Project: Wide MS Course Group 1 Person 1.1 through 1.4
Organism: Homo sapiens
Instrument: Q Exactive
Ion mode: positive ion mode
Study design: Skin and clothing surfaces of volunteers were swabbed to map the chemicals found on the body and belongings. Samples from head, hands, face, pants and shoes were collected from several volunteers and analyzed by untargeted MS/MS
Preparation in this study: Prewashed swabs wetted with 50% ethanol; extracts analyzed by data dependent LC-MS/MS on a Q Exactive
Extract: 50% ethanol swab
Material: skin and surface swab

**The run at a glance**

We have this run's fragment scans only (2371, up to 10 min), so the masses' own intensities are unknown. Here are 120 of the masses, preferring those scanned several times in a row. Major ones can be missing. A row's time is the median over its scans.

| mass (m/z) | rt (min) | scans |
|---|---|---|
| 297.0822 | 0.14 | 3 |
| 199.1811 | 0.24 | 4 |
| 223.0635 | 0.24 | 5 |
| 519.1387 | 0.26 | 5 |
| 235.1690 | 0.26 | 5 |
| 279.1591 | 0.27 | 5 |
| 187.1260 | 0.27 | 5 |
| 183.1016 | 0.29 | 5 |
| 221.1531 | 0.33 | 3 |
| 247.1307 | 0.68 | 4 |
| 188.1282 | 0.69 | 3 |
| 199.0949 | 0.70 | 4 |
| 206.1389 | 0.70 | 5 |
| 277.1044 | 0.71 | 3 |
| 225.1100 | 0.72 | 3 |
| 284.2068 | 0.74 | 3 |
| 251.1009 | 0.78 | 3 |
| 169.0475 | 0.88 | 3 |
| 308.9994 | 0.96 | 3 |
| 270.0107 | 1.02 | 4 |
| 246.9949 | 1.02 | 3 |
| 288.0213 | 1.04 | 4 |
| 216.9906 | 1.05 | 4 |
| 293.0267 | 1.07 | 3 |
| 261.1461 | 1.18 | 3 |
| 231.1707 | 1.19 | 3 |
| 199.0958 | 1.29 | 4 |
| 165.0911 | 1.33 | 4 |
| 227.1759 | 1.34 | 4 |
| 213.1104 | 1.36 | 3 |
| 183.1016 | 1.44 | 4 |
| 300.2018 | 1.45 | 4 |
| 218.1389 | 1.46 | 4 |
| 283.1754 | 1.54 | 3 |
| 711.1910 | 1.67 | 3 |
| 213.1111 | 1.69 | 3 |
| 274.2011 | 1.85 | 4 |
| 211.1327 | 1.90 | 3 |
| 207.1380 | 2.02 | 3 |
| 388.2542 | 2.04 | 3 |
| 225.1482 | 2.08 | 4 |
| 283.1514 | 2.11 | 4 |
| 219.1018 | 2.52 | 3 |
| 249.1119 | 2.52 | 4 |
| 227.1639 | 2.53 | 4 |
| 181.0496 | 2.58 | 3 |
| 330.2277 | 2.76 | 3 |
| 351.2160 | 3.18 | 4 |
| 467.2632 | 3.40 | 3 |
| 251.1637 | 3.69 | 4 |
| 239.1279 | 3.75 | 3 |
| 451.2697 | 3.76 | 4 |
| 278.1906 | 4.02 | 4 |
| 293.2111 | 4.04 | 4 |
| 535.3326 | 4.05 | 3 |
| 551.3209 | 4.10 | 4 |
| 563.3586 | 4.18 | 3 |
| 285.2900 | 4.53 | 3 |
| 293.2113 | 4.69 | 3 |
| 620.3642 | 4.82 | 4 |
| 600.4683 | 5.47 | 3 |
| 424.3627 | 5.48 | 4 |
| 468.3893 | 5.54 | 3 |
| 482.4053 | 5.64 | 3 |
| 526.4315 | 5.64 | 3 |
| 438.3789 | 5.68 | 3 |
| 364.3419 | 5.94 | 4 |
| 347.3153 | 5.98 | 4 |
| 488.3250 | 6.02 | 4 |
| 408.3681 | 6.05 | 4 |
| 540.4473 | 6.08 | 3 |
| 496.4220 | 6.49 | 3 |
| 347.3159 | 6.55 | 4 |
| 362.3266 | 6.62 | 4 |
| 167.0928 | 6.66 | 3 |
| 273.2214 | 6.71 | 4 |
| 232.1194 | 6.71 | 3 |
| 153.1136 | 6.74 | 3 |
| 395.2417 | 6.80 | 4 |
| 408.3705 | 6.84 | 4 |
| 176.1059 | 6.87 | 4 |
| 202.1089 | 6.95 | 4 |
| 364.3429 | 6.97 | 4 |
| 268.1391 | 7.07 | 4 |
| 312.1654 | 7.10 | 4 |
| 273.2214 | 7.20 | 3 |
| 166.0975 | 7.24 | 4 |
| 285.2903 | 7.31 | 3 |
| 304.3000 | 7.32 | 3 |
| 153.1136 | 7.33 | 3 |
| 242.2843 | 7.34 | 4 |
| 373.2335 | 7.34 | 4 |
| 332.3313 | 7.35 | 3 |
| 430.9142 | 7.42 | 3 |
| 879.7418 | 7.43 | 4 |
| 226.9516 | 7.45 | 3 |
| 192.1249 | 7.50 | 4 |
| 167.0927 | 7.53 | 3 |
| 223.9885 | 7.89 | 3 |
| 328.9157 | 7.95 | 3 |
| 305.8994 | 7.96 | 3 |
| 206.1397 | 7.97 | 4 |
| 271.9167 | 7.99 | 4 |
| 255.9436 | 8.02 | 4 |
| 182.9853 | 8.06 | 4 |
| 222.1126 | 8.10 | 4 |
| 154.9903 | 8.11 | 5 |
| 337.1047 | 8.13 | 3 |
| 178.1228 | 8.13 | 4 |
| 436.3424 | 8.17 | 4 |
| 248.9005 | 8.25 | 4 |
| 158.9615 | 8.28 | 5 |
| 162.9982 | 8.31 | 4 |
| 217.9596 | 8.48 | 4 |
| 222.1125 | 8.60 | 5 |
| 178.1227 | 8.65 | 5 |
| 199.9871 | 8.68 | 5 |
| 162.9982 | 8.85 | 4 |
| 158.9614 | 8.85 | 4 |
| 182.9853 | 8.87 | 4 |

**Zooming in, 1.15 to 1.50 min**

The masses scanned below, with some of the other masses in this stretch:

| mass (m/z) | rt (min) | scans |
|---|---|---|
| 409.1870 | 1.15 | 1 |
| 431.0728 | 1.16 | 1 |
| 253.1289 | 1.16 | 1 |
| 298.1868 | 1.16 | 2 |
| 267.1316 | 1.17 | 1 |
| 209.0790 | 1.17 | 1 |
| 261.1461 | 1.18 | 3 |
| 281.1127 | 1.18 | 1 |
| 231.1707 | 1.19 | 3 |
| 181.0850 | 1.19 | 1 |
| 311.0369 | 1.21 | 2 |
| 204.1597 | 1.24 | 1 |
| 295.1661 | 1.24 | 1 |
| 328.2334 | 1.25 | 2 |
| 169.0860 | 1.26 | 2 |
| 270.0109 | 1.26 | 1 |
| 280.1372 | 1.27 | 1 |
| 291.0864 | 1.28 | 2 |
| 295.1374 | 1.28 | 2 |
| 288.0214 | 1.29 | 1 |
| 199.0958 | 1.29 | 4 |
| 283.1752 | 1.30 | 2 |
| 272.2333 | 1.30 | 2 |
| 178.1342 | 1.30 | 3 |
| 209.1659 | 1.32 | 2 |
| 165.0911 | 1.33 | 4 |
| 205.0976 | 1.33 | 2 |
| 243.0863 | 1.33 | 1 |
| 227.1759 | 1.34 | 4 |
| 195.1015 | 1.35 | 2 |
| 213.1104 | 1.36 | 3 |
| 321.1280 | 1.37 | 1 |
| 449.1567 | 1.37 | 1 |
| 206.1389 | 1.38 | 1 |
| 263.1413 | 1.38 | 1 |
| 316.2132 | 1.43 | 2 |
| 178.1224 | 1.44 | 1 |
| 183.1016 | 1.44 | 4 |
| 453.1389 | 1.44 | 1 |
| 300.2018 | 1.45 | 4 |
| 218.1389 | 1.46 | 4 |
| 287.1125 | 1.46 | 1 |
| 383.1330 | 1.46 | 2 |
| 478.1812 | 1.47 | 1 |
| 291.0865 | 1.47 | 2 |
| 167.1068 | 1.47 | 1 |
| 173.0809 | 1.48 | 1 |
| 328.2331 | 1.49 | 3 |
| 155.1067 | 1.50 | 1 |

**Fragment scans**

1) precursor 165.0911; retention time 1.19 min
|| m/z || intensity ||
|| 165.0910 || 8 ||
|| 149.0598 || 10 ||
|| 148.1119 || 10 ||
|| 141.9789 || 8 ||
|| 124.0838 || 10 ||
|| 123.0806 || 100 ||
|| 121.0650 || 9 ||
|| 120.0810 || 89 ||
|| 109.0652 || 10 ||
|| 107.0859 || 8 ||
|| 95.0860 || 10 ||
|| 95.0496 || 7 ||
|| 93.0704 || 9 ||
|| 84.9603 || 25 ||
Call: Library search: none. Formula: undetermined. Neutral losses: C2H2O to 123.0806. Fragments with one fitting formula: 123.0806 C8H11O+, 121.0650 C8H9O+, 120.0810 C8H10N+, 109.0652 C7H9O+, 107.0859 C8H11+, 95.0860 C7H11+, 95.0496 C6H7O+, 93.0704 C7H9+.

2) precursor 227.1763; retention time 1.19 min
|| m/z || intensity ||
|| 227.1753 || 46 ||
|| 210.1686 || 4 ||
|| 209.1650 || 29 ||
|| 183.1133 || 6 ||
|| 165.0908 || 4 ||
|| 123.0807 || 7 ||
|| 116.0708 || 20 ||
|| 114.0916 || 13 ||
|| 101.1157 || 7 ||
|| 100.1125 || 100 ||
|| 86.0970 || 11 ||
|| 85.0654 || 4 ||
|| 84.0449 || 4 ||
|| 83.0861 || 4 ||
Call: Ion C12H23N2O2+, likely [M+H]+ of C12H22N2O2; structure open. (p = 0.80).
Peak assignments: 227.1753 = C12H23N2O2+ (precursor); 209.1650 = C12H21N2O+; 183.1133 = C9H15N2O2+; 123.0807 = C8H11O+; 116.0708 = C5H10NO2+; 114.0916 = C6H12NO+; 100.1125 = C6H14N+; 86.0970 = C5H12N+; 85.0654 = C5H9O+; 83.0861 = C6H11+
Candidates for C12H22N2O2 [M+H]+, with the chance of each: 1,8-diazacyclotetradecane-2,7-dione, O=C1CCCCC(=O)NCCCCCCN1 (0.36); something else (0.64)

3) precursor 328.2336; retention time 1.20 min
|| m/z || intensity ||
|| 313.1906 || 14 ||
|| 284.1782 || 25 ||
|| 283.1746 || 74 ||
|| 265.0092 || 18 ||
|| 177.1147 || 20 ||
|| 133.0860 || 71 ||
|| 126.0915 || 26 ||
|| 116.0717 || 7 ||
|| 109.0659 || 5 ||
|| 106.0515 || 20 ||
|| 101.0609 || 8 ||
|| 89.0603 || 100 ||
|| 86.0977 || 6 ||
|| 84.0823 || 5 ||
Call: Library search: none. Formula: undetermined. Fragments with one fitting formula: 126.0915 C7H12NO+, 89.0603 C4H9O2+.

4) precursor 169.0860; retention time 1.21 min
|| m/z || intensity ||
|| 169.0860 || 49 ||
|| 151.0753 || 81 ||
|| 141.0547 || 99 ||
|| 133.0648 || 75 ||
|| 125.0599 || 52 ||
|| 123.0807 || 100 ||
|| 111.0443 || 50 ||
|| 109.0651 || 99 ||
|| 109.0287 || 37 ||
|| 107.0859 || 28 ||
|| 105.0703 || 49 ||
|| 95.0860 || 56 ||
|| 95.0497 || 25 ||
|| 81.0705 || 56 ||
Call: Composition C9H13O3+; not identified further. (p = 1.00).
Peak assignments: 169.0860 = C9H13O3+ (precursor); 151.0753 = C9H11O2+; 141.0547 = C7H9O3+; 133.0648 = C9H9O+; 125.0599 = C7H9O2+; 123.0807 = C8H11O+; 111.0443 = C6H7O2+; 109.0651 = C7H9O+; 109.0287 = C6H5O2+; 107.0859 = C8H11+; 105.0703 = C8H9+; 95.0860 = C7H11+; 95.0497 = C6H7O+; 81.0705 = C6H9+

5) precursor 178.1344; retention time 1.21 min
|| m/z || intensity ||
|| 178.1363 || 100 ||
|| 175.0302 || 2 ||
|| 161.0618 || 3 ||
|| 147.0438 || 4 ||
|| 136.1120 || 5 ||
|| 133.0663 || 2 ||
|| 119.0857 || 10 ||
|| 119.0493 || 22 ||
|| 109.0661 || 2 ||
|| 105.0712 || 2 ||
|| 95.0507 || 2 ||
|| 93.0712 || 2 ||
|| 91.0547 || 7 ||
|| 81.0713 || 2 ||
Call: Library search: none. Formula: undetermined. Fragments with one fitting formula: 136.1120 C9H14N+, 119.0857 C9H11+, 91.0547 C7H7+.

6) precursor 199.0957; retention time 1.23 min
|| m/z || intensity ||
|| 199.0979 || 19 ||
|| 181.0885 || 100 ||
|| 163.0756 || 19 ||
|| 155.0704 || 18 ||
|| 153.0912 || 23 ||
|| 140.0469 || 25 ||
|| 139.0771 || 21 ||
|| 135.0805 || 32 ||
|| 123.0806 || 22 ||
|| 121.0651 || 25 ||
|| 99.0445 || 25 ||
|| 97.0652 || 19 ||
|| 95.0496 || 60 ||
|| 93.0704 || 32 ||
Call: Ion C10H15O4+, likely [M+H]+ of C10H14O4; structure open. (p = 0.94).
Peak assignments: 199.0979 = C10H15O4+ (precursor); 163.0756 = C10H11O2+; 155.0704 = C8H11O3+; 153.0912 = C9H13O2+; 140.0469 = C7H8O3+•; 135.0805 = C9H11O+; 123.0806 = C8H11O+; 121.0651 = C8H9O+; 99.0445 = C5H7O2+; 97.0652 = C6H9O+; 95.0496 = C6H7O+; 93.0704 = C7H9+

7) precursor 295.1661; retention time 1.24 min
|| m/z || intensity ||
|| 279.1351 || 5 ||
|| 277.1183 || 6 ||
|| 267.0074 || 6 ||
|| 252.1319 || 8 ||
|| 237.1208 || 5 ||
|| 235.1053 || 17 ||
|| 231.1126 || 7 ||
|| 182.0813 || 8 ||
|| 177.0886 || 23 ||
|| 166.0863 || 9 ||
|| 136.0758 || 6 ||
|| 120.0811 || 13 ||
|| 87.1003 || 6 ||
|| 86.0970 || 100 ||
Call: Tentatively H-Leu-Tyr-OH, CC(C)CC(N)C(=O)NC(Cc1ccc(O)cc1)C(=O)O or a related isomer (C15H22N2O4, [M+H]+). (p = 0.53). Class: Carboxylic acids and derivatives.
Peak assignments: 279.1351 = C14H19N2O4+; 231.1126 = C13H15N2O2+; 182.0813 = C9H12NO3+; 166.0863 = C9H12NO2+; 136.0758 = C8H10NO+; 120.0811 = C8H10N+; 86.0970 = C5H12N+

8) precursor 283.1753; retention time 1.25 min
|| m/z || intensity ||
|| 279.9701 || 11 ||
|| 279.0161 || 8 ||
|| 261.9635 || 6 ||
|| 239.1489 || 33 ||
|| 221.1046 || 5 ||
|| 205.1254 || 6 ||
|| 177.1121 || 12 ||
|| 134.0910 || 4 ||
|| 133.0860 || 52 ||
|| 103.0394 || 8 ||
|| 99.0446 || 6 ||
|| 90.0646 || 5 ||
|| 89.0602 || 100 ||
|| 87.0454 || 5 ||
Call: Likely Hexaethylene glycol, OCCOCCOCCOCCOCCOCCO (C12H26O7, [M+H]+). (p = 0.84). Class: Organooxygen compounds.
Peak assignments: 239.1489 = C10H23O6+; 177.1121 = C8H17O4+ (piece *CCOCCOCCOCCO); 133.0860 = C6H13O3+ (piece *CCOCCOCCO); 103.0394 = C4H7O3+; 99.0446 = C5H7O2+; 89.0602 = C4H9O2+ (piece *CCOCCO)
Candidates for C12H26O7 [M+H]+, with the chance of each: Hexaethylene glycol, OCCOCCOCCOCCOCCOCCO (0.84); something else (0.16)

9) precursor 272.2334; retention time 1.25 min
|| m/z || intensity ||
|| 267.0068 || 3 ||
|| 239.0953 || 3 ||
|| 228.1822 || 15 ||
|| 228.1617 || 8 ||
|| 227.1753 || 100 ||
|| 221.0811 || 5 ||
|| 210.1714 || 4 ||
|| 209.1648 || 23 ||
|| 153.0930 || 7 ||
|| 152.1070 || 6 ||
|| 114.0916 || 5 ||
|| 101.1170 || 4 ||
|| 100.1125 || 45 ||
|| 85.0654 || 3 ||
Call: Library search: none. Formula candidates: C14H30N3O2+, score 0.29. Neutral losses: C2H7N to 227.1753. Fragments with one fitting formula: 114.0916 C6H12NO+, 100.1125 C6H14N+.

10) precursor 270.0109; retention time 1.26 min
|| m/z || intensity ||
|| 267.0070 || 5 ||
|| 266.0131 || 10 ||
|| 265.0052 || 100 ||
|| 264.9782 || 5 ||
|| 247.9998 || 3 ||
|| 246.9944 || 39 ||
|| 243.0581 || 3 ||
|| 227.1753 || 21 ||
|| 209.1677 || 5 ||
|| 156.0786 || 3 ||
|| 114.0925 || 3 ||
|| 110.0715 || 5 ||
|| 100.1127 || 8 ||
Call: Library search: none. Formula: undetermined.

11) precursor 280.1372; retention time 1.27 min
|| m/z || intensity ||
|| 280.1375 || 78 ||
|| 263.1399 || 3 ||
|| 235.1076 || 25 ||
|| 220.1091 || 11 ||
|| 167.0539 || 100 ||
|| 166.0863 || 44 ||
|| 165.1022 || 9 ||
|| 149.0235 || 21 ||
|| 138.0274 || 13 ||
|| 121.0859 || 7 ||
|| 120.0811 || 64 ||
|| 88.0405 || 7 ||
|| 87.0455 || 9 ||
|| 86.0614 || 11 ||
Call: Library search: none. Formula: undetermined. Fragments with one fitting formula: 120.0811 C8H10N+.

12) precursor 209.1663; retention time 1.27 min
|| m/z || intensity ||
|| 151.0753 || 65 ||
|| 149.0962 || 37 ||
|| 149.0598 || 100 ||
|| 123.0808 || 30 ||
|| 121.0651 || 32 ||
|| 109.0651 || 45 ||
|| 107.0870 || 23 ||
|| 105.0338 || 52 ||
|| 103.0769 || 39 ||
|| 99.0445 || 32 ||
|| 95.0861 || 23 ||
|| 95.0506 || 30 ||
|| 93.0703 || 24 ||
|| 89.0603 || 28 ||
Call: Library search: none. Formula: undetermined. Fragments with one fitting formula: 149.0962 C10H13O+, 123.0808 C8H11O+, 121.0651 C8H9O+, 109.0651 C7H9O+, 95.0861 C7H11+, 93.0703 C7H9+.

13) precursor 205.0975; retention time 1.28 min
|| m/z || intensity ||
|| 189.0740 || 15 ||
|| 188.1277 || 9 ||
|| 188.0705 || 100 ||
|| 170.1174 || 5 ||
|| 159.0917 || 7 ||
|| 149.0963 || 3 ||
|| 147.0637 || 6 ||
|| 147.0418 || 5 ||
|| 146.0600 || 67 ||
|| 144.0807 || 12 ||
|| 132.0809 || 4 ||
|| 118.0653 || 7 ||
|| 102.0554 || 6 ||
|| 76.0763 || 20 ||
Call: C11H12N2O2, [M+H]+: Tryptophan or an isomer (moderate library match). NC(Cc1c[nH]c2ccccc12)C(=O)O The isomer O=C(O)CNCc1c[nH]c2ccccc12 fits about as well. Class: Indoles and derivatives.
Peak assignments: 188.0705 = C11H10NO2+; 159.0917 = C10H11N2+; 146.0600 = C9H8NO+; 144.0807 = C10H10N+; 132.0809 = C9H10N+; 118.0653 = C8H8N+

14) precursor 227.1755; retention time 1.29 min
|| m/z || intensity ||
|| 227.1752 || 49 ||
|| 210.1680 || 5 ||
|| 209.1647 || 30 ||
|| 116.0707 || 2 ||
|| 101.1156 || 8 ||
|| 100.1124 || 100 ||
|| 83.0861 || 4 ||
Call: Composition C12H23N2O2+; not identified further. (p = 1.00).
Peak assignments: 227.1752 = C12H23N2O2+ (precursor); 209.1647 = C12H21N2O+; 100.1124 = C6H14N+; 83.0861 = C6H11+

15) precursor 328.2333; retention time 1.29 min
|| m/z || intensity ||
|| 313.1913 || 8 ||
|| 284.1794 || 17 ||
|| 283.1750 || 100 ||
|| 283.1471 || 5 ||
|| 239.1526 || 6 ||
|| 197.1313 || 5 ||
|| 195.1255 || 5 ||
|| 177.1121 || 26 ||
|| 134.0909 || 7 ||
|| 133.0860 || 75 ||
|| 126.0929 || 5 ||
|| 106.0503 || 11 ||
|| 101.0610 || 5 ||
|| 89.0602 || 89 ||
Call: [M+NH4]+ of C14H30O7; best candidate, uncertain: CCOCCOCCOCCOCCOCCOCCO. (p = 0.61). Class: Organooxygen compounds.
Peak assignments: 283.1750 = C12H27O7+; 177.1121 = C8H17O4+; 133.0860 = C6H13O3+; 89.0602 = C4H9O2+
Candidates for C14H30O7 [M+NH4]+, with the chance of each: CCOCCOCCOCCOCCOCCOCCO (0.61); something else (0.39)

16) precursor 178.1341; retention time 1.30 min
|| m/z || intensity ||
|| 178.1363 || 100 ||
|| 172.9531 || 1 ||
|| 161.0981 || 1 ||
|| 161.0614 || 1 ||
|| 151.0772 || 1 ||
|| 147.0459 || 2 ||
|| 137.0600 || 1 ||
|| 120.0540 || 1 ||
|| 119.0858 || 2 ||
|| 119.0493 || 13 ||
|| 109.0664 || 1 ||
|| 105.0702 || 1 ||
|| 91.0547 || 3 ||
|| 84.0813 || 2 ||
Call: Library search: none. Formula: undetermined. Fragments with one fitting formula: 119.0858 C9H11+, 105.0702 C8H9+, 91.0547 C7H7+, 84.0813 C5H10N+.

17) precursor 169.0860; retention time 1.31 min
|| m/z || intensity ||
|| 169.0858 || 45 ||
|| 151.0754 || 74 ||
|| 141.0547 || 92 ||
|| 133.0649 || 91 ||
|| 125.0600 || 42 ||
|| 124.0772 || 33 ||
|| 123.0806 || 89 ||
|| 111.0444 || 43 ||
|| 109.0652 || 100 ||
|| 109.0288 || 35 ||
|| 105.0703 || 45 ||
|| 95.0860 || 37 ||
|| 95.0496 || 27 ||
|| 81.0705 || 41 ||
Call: Composition C9H13O3+; not identified further. (p = 1.00).
Peak assignments: 169.0858 = C9H13O3+ (precursor); 151.0754 = C9H11O2+; 141.0547 = C7H9O3+; 133.0649 = C9H9O+; 125.0600 = C7H9O2+; 123.0806 = C8H11O+; 111.0444 = C6H7O2+; 109.0652 = C7H9O+; 109.0288 = C6H5O2+; 105.0703 = C8H9+; 95.0860 = C7H11+; 95.0496 = C6H7O+; 81.0705 = C6H9+

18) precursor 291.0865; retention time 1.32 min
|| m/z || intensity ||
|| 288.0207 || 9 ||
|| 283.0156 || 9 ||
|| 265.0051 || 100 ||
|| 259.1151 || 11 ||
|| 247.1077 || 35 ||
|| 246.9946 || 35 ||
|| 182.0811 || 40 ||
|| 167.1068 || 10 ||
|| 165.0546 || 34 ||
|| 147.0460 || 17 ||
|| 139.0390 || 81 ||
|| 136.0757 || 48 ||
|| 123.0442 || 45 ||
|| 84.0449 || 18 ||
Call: Likely epicatechin, Oc1cc(O)c2c(c1)OC(c1ccc(O)c(O)c1)C(O)C2 (C15H14O6, [M+H]+). Some main peaks are unassigned, so the spectrum may be mixed.

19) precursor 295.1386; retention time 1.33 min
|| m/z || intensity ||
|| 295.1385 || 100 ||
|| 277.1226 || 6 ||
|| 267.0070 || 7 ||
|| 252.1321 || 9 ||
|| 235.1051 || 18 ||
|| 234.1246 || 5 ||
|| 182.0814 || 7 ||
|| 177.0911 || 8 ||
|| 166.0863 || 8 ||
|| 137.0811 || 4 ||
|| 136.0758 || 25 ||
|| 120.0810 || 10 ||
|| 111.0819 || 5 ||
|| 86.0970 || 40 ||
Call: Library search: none. Formula: undetermined. Neutral losses: HNCO to 252.1321. Fragments with one fitting formula: 136.0758 C8H10NO+, 120.0810 C8H10N+, 86.0970 C5H12N+.

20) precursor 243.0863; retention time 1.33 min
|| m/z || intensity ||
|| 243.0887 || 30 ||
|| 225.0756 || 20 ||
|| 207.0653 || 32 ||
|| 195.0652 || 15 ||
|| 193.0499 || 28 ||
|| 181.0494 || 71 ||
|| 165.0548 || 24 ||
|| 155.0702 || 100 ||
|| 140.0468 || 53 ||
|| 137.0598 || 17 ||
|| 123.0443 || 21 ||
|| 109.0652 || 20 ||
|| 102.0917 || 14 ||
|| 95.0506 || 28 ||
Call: [M+H]+ of C11H14O6; best candidate, uncertain: 2,3-dihydroxy-1-(4-hydroxy-3,5-dimethoxyphenyl)propan-1-one, COc1cc(C(=O)C(O)CO)cc(OC)c1O. (p = 0.59).
Peak assignments: 243.0887 = C11H15O6+ (precursor); 225.0756 = C11H13O5+; 207.0653 = C11H11O4+; 195.0652 = C10H11O4+; 193.0499 = C10H9O4+; 181.0494 = C9H9O4+; 165.0548 = C9H9O3+; 155.0702 = C8H11O3+; 140.0468 = C7H8O3+•; 137.0598 = C8H9O2+; 123.0443 = C7H7O2+; 109.0652 = C7H9O+
Candidates for C11H14O6 [M+H]+, with the chance of each: 2,3-dihydroxy-1-(4-hydroxy-3,5-dimethoxyphenyl)propan-1-one, COc1cc(C(=O)C(O)CO)cc(OC)c1O (0.59); methyl 2-hydroxy-2-(4-hydroxy-3,5-dimethoxyphenyl)acetate, COC(=O)C(O)c1cc(OC)c(O)c(OC)c1 (0.03); something else (0.38)

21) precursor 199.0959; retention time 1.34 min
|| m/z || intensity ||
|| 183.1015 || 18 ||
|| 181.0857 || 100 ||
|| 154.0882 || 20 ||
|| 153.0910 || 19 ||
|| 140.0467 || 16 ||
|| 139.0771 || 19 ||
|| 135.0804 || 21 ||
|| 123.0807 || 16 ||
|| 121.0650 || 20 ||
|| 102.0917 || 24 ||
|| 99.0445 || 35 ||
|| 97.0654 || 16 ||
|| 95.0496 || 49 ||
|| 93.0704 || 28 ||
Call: Ion C10H15O4+, likely [M+H]+ of C10H14O4; structure open. (p = 0.86).
Peak assignments: 181.0857 = C10H13O3+; 153.0910 = C9H13O2+; 140.0467 = C7H8O3+•; 135.0804 = C9H11O+; 123.0807 = C8H11O+; 121.0650 = C8H9O+; 99.0445 = C5H7O2+; 97.0654 = C6H9O+; 95.0496 = C6H7O+; 93.0704 = C7H9+

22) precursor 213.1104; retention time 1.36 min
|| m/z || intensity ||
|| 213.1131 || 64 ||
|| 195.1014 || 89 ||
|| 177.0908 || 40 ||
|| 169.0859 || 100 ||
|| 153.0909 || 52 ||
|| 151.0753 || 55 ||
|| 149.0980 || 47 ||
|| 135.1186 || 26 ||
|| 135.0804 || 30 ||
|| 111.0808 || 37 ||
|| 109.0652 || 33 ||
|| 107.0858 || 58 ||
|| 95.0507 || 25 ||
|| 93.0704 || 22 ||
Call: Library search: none. Formula: undetermined. Fragments with one fitting formula: 135.0804 C9H11O+.

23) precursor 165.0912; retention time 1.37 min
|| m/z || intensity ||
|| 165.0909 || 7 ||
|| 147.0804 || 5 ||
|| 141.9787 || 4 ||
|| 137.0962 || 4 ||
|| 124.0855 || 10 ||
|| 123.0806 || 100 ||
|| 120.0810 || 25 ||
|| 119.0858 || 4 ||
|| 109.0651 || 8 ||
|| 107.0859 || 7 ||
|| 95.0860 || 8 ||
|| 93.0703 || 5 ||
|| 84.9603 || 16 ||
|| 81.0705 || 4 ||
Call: Formula only (level 4): ion C10H13O2+; adduct uncertain.
Peak assignments: 165.0909 = C10H13O2+ (precursor); 147.0804 = C10H11O+; 137.0962 = C9H13O+; 123.0806 = C8H11O+; 109.0651 = C7H9O+; 107.0859 = C8H11+; 95.0860 = C7H11+; 93.0703 = C7H9+

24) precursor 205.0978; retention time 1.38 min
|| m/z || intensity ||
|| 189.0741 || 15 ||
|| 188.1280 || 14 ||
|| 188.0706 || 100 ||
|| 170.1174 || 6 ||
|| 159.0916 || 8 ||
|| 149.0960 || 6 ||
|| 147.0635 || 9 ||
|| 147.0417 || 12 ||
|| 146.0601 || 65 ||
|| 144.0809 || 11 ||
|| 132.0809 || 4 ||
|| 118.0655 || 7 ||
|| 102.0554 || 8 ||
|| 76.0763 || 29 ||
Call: Ion C11H13N2O2+, likely [M+H]+ of C11H12N2O2; structure open. (p = 0.96).
Peak assignments: 188.0706 = C11H10NO2+; 159.0916 = C10H11N2+; 149.0960 = C10H13O+; 146.0601 = C9H8NO+; 144.0809 = C10H10N+; 132.0809 = C9H10N+; 118.0655 = C8H8N+; 102.0554 = C4H8NO2+
Candidates for C11H12N2O2 [M+H]+, with the chance of each: Tryptophan, NC(Cc1c[nH]c2ccccc12)C(=O)O (0.41); 2-(1H-indol-3-ylmethylamino)acetic acid, O=C(O)CNCc1c[nH]c2ccccc12 (0.05); something else (0.54)

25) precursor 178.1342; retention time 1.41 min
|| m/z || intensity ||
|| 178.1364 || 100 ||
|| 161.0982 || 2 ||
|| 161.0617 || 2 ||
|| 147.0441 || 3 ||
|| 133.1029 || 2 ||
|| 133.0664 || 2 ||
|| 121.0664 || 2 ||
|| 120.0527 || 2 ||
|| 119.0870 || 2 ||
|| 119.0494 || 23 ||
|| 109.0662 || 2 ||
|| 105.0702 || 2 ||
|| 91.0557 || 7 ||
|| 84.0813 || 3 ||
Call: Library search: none. Formula: undetermined. Fragments with one fitting formula: 105.0702 C8H9+, 84.0813 C5H10N+.

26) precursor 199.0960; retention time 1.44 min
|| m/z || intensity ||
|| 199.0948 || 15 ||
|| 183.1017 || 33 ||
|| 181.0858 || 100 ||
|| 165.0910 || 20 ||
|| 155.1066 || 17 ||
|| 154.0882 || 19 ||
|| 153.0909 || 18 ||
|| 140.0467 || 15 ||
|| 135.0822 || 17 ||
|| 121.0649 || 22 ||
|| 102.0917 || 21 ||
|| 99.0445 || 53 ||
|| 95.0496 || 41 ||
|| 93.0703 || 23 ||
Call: Composition C10H15O4+; not identified further. (p = 1.00).
Peak assignments: 199.0948 = C10H15O4+ (precursor); 181.0858 = C10H13O3+; 155.1066 = C9H15O2+; 153.0909 = C9H13O2+; 140.0467 = C7H8O3+•; 121.0649 = C8H9O+; 99.0445 = C5H7O2+; 95.0496 = C6H7O+; 93.0703 = C7H9+

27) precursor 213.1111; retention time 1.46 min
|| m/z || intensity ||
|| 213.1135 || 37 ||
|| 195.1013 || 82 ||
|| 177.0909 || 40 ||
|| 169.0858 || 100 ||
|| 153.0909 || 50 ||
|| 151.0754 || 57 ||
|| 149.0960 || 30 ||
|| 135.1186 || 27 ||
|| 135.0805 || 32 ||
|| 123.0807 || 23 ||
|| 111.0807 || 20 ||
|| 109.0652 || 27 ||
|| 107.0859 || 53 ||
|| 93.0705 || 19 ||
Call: Ion C11H17O4+, likely [M+H]+ of C11H16O4; structure open. This scan alone may not settle the call. (p = 0.76).
Peak assignments: 213.1135 = C11H17O4+ (precursor); 195.1013 = C11H15O3+; 177.0909 = C11H13O2+; 169.0858 = C9H13O3+; 153.0909 = C9H13O2+; 151.0754 = C9H11O2+; 149.0960 = C10H13O+; 135.0805 = C9H11O+; 123.0807 = C8H11O+; 111.0807 = C7H11O+; 109.0652 = C7H9O+; 107.0859 = C8H11+; 93.0705 = C7H9+
Candidates for C11H16O4 [M+H]+, with the chance of each: Piterrione D, CC(=O)CCC1=C(CC(C)O)C(=O)OC1 (0.10); 6,7-dihydroxy-2-propyl-2,4-octadien-4-olide, CCCC1=CC(=CC(O)C(C)O)OC1=O (0.03); something else (0.87)

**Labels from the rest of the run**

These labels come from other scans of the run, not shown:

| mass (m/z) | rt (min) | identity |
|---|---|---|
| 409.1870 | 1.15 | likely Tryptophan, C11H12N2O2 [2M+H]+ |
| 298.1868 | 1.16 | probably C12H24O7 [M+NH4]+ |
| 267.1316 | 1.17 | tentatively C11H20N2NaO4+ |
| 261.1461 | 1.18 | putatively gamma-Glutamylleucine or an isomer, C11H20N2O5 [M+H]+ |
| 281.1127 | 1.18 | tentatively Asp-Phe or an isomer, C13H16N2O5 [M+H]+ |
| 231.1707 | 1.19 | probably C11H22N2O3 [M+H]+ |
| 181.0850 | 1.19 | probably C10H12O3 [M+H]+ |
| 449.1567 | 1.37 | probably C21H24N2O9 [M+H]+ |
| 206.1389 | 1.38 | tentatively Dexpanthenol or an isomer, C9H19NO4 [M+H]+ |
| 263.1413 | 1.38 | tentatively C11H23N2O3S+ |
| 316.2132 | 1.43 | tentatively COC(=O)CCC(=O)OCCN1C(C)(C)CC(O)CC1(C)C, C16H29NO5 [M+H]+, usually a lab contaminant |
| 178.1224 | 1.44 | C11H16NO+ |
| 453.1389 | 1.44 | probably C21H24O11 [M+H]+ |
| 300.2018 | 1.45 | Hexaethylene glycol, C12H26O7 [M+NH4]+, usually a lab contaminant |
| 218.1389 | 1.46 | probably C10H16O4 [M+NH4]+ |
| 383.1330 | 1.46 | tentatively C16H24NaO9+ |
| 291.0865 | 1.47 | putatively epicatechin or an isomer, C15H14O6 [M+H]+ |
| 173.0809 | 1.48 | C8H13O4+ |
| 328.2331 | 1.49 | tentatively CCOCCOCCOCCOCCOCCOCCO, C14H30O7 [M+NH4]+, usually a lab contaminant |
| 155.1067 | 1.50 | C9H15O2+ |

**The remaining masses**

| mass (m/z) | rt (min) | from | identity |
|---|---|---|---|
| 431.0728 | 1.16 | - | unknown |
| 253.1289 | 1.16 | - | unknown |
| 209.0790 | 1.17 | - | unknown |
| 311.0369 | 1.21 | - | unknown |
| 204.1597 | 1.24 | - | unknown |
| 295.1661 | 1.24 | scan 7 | tentatively H-Leu-Tyr-OH or an isomer, C15H22N2O4 [M+H]+ |
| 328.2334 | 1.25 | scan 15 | tentatively CCOCCOCCOCCOCCOCCOCCO, C14H30O7 [M+NH4]+, usually a lab contaminant |
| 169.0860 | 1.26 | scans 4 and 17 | C9H13O3+ |
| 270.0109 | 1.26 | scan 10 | unknown |
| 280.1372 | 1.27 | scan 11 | unknown |
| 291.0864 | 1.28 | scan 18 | likely epicatechin, C15H14O6 [M+H]+ (the spectrum may be mixed) |
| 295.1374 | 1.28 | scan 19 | unknown |
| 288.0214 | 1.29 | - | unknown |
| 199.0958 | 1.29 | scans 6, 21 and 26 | probably C10H14O4 [M+H]+ |
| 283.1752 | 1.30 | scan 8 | likely Hexaethylene glycol, C12H26O7 [M+H]+, usually a lab contaminant |
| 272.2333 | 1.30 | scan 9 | unknown |
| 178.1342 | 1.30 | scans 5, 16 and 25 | unknown |
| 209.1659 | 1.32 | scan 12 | unknown |
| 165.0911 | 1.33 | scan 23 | C10H13O2+ |
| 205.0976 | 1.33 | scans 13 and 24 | tentatively Tryptophan or an isomer, C11H12N2O2 [M+H]+ |
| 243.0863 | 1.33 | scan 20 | tentatively 2,3-dihydroxy-1-(4-hydroxy-3,5-dimethoxyphenyl)propan-1-one, C11H14O6 [M+H]+ |
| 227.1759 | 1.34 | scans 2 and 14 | probably C12H22N2O2 [M+H]+ |
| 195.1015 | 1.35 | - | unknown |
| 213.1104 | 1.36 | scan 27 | probably C11H16O4 [M+H]+ |
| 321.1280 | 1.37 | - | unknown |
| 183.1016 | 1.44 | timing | probably [M+H-H2O]+ of the molecule that gives 218.1389 (C10H16O4) |
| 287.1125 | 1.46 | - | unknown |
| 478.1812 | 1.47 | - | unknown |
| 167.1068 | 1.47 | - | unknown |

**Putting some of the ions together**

- At 1.46 min, 2 masses probably come from one molecule, C10H16O4: 218.1389 [M+NH4]+ and 183.1016 [M+H-H2O]+.